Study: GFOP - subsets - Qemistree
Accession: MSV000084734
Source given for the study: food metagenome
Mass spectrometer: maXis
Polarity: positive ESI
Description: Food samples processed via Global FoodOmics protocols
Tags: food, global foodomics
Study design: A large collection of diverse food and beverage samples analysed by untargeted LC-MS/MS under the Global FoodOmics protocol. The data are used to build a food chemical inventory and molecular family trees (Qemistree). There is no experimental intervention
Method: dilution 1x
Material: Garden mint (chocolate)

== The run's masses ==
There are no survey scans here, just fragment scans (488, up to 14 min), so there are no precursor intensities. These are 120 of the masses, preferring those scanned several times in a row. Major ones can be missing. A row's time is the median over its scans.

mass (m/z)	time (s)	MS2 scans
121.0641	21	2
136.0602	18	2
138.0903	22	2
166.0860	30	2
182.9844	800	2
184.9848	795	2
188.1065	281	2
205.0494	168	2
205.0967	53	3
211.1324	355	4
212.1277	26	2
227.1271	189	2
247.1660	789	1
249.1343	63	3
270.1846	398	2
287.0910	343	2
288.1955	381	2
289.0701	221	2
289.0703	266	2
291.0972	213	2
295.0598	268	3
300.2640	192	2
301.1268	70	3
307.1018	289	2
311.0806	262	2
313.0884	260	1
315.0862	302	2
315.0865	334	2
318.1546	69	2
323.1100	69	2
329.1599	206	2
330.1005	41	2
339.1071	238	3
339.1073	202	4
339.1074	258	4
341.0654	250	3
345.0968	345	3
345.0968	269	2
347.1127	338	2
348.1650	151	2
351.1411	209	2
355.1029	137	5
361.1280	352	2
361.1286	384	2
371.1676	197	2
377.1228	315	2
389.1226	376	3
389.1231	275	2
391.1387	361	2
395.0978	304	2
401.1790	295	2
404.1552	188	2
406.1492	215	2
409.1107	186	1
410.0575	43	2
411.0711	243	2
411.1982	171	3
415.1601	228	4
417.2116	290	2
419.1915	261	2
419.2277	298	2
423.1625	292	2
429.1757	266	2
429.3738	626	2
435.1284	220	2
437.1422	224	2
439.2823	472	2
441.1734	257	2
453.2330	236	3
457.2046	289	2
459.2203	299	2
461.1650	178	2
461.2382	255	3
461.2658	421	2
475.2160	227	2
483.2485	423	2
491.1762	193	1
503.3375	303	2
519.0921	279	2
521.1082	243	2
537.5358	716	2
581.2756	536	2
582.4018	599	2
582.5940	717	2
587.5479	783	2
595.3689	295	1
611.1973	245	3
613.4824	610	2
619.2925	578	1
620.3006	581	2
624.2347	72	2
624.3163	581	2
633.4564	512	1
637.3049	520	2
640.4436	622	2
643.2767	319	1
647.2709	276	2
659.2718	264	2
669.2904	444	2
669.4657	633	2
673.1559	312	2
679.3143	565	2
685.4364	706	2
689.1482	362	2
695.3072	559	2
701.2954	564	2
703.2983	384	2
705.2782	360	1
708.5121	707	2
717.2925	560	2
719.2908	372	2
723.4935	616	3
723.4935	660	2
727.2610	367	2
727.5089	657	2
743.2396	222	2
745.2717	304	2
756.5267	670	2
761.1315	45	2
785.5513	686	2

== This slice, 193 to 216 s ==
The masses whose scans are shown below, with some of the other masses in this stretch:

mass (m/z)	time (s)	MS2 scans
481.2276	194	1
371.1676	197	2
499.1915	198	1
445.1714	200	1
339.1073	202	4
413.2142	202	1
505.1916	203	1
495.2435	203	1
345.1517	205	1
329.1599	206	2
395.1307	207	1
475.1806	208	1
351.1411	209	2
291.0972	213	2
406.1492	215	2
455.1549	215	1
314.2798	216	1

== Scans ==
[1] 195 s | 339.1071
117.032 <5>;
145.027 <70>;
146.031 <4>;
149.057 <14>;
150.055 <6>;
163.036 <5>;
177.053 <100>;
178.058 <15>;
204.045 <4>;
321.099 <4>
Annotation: Composition C16H19O8+; not identified further.
Assigned peaks: 177.053 C10H9O3+; 145.027 C9H5O2+; 117.032 C8H5O+

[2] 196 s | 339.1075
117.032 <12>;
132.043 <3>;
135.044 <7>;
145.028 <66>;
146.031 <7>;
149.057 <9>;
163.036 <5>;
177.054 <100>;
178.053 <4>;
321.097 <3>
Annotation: Composition C16H19O8+; not identified further.
Assigned peaks: 177.054 C10H9O3+; 145.028 C9H5O2+; 135.044 C8H7O2+

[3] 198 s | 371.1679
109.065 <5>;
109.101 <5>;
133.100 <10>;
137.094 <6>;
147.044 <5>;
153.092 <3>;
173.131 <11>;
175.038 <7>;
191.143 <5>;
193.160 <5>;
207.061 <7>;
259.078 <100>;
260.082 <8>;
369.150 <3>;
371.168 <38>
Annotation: Small ions: 133.100 C10H13+, 109.065 C7H9O+.

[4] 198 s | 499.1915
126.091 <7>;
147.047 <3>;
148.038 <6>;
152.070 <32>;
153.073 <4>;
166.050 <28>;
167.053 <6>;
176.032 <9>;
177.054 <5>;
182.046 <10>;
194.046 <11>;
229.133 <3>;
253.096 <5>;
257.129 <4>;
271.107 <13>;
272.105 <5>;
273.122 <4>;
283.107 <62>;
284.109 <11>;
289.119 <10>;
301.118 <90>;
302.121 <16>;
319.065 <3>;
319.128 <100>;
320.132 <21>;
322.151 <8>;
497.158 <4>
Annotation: Ion C22H31N2O11+, likely [M+H]+ of C22H30N2O11; structure open.
Assigned peaks: 319.128 C16H19N2O5+; 301.118 C16H17N2O4+; 289.119 C15H17N2O4+; 272.105 C19H14NO+; 271.107 C15H15N2O3+; 257.129 C15H17N2O2+; 253.096 C15H13N2O2+; 194.046 C9H8NO4+; 182.046 C8H8NO4+; 177.054 C10H9O3+; 166.050 C8H8NO3+; 152.070 C8H10NO2+; 148.038 C8H6NO2+; 126.091 C7H12NO+

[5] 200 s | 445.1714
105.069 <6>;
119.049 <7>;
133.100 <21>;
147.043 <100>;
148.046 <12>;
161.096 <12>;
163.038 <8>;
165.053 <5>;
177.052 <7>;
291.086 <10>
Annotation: Ion C20H29O11+, likely [M+H]+ of C20H28O11; structure open. Class: Fatty Acyls.
Ranked candidates for C20H28O11 [M+H]+: 14% CC(O)(CO)C(O)COC1OC(COC(=O)C=Cc2ccc(O)cc2)C(O)C(O)C1O (in silico); 86% something else
Assigned peaks: 163.038 C9H7O3+; 161.096 C11H13O+; 147.043 C9H7O2+; 133.100 C10H13+; 119.049 C8H7O+; 105.069 C8H9+

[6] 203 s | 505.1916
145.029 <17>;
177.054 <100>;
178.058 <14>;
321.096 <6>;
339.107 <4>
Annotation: Ion C22H33O13+, likely [M+H]+ of C22H32O13; structure open.
Ranked candidates for C22H32O13 [M+H]+: 20% COc1cc(C=CC(=O)OCC2OC(OCC(O)C(O)C(O)C(C)O)C(O)C(O)C2O)ccc1O (in silico); 80% something else
Assigned peaks: 177.054 C10H9O3+; 145.029 C9H5O2+

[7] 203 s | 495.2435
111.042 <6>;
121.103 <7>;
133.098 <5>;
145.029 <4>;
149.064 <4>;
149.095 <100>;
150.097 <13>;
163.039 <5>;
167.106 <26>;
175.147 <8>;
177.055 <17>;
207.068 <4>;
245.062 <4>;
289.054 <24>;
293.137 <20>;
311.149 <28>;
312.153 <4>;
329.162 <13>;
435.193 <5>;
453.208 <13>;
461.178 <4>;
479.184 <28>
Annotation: Composition C22H39O12+; not identified further. A better scan would help confirm this.
Assigned peaks: 177.055 C10H9O3+; 175.147 C13H19+; 167.106 C10H15O2+; 163.039 C9H7O3+; 149.095 C10H13O+

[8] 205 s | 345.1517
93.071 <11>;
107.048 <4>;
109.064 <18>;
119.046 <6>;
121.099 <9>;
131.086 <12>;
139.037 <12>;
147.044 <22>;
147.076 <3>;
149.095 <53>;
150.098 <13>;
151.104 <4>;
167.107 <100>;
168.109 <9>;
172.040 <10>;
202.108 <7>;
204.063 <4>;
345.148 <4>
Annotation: Small ions: 131.086 C10H11+, 93.071 C7H9+.

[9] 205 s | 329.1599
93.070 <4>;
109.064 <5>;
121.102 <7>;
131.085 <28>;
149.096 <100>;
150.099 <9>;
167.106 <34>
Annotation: Composition C16H25O7+; not identified further.
Assigned peaks: 167.106 C10H15O2+; 149.096 C10H13O+; 131.085 C10H11+; 121.102 C9H13+; 109.064 C7H9O+

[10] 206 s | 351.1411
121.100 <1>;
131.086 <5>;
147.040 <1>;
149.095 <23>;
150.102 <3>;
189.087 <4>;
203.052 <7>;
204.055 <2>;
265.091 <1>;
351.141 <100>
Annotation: Ion C16H24NaO7+, likely [M+Na]+ of C16H24O7; structure open.
Assigned peaks: 351.141 precursor; 203.052 C6H12NaO6+; 189.087 C10H14NaO2+; 149.095 C10H13O+; 147.040 C7H8NaO2+; 131.086 C10H11+; 121.100 C9H13+

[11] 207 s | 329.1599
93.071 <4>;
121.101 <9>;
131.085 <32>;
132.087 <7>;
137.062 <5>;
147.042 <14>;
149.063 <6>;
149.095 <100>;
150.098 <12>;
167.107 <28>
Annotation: Comes out with scan 10, and the two masses fit one molecule, C16H24O7, as [M+Na]+ there and [M+H]+ here. So this ion is probably C16H25O7+.
Assigned peaks: 167.107 C10H15O2+; 149.095 C10H13O+; 131.085 C10H11+; 121.101 C9H13+

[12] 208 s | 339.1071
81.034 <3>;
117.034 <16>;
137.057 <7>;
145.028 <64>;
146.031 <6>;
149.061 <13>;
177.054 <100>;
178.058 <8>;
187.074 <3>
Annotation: [M+H-H2O]+ of C16H20O9; a weak lead is HY-N2723, COc1cc(C=CC(=O)OCC2OC(O)C(O)C(O)C2O)ccc1O or something close to it.
Ranked candidates for C16H20O9 [M+H-H2O]+: 19% HY-N2723, COc1cc(C=CC(=O)OCC2OC(O)C(O)C(O)C2O)ccc1O; 14% Feruloyl Hexoside, COc1cc(C=CC(=O)OC2OC(CO)C(O)C(O)C2O)ccc1O; 67% something else
Assigned peaks: 177.054 C10H9O3+; 145.028 C9H5O2+; 117.034 C8H5O+

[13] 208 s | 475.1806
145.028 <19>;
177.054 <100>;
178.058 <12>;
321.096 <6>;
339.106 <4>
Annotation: Ion C21H31O12+, likely [M+H]+ of C21H30O12; structure open. Class: Fatty Acyls.
Assigned peaks: 339.106 C16H19O8+; 177.054 C10H9O3+; 145.028 C9H5O2+

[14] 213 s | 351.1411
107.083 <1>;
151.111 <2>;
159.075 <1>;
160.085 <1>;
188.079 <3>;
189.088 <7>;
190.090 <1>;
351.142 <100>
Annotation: Best ion formula, uncertain: C16H24NaO7+.
Ranked candidates for C16H24O7 [M+Na]+: 12% CC=CCC1=C(C)CC(OC2OC(CO)C(O)C(O)C2O)C1=O; 88% something else
Assigned peaks: 351.142 precursor; 189.088 C10H14NaO2+; 188.079 C10H13NaO2+•; 151.111 C10H15O+

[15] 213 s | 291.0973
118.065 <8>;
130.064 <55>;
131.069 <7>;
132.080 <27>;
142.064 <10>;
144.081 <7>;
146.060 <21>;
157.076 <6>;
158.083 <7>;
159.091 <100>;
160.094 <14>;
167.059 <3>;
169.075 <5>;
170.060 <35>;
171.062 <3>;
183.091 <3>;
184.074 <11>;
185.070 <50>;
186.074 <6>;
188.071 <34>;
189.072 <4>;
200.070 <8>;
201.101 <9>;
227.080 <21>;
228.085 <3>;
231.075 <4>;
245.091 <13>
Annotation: Tentatively Malonyltryptophan, O=C(O)CC(=O)NC(Cc1c[nH]c2ccccc12)C(=O)O (C14H14N2O5, [M+H]+). Class: Carboxylic acids and derivatives.
Ranked candidates for C14H14N2O5 [M+H]+: 67% Malonyltryptophan, O=C(O)CC(=O)NC(Cc1c[nH]c2ccccc12)C(=O)O; 33% something else
Assigned peaks: 245.091 C13H13N2O3+ (loss of CH2O2); 227.080 C13H11N2O2+ (loss of CH2O2 + H2O); 201.101 C12H13N2O+ (loss of C2H2O4); 200.070 C12H10NO2+ (loss of C2H5NO3); 188.071 C11H10NO2+; 185.070 C11H9N2O+; 170.060 C11H8NO+; 169.075 C11H9N2+; 159.091 C10H11N2+; 157.076 C10H9N2+; 146.060 C9H8NO+; 144.081 C10H10N+; 142.064 C10H8N+; 132.080 C9H10N+; 130.064 C9H8N+; 118.065 C8H8N+

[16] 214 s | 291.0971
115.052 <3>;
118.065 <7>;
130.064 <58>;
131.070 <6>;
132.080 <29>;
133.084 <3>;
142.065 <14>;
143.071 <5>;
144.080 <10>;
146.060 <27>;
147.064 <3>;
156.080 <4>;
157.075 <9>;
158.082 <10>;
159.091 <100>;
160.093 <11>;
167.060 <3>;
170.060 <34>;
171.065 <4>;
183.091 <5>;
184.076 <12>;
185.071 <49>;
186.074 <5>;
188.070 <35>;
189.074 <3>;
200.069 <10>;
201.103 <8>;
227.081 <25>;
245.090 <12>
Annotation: Tentatively Malonyltryptophan, O=C(O)CC(=O)NC(Cc1c[nH]c2ccccc12)C(=O)O (C14H14N2O5, [M+H]+). Class: Carboxylic acids and derivatives.
Ranked candidates for C14H14N2O5 [M+H]+: 67% Malonyltryptophan, O=C(O)CC(=O)NC(Cc1c[nH]c2ccccc12)C(=O)O; 33% something else
Assigned peaks: 245.090 C13H13N2O3+ (loss of CH2O2); 227.081 C13H11N2O2+ (loss of CH2O2 + H2O); 201.103 C12H13N2O+ (loss of C2H2O4); 200.069 C12H10NO2+ (loss of C2H5NO3); 188.070 C11H10NO2+; 185.071 C11H9N2O+; 184.076 C12H10NO+; 183.091 C12H11N2+; 170.060 C11H8NO+; 159.091 C10H11N2+; 158.082 C10H10N2+•; 157.075 C10H9N2+; 146.060 C9H8NO+; 144.080 C10H10N+; 142.065 C10H8N+; 132.080 C9H10N+; 130.064 C9H8N+; 118.065 C8H8N+

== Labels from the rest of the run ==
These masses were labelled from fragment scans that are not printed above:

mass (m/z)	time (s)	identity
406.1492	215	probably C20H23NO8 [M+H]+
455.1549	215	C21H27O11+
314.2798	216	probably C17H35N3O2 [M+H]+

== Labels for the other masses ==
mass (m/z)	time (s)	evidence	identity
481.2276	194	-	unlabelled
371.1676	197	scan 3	unlabelled
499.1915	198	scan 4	probably C22H30N2O11 [M+H]+
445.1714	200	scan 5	probably C20H28O11 [M+H]+
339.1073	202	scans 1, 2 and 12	tentatively HY-N2723 or an isomer, C16H20O9 [M+H-H2O]+
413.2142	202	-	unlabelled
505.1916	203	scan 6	probably C22H32O13 [M+H]+
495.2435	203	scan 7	probably C22H39O12+
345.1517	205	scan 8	unlabelled
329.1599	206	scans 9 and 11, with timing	probably [M+H]+ of the molecule that gives 351.1411 (C16H24O7)
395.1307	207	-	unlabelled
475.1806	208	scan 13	probably C21H30O12 [M+H]+
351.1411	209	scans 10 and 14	probably C16H24O7 [M+Na]+
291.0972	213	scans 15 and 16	tentatively Malonyltryptophan, C14H14N2O5 [M+H]+

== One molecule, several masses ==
- At 209 s, 2 masses probably come from one molecule, C16H24O7: 351.1411 [M+Na]+ and 329.1599 [M+H]+.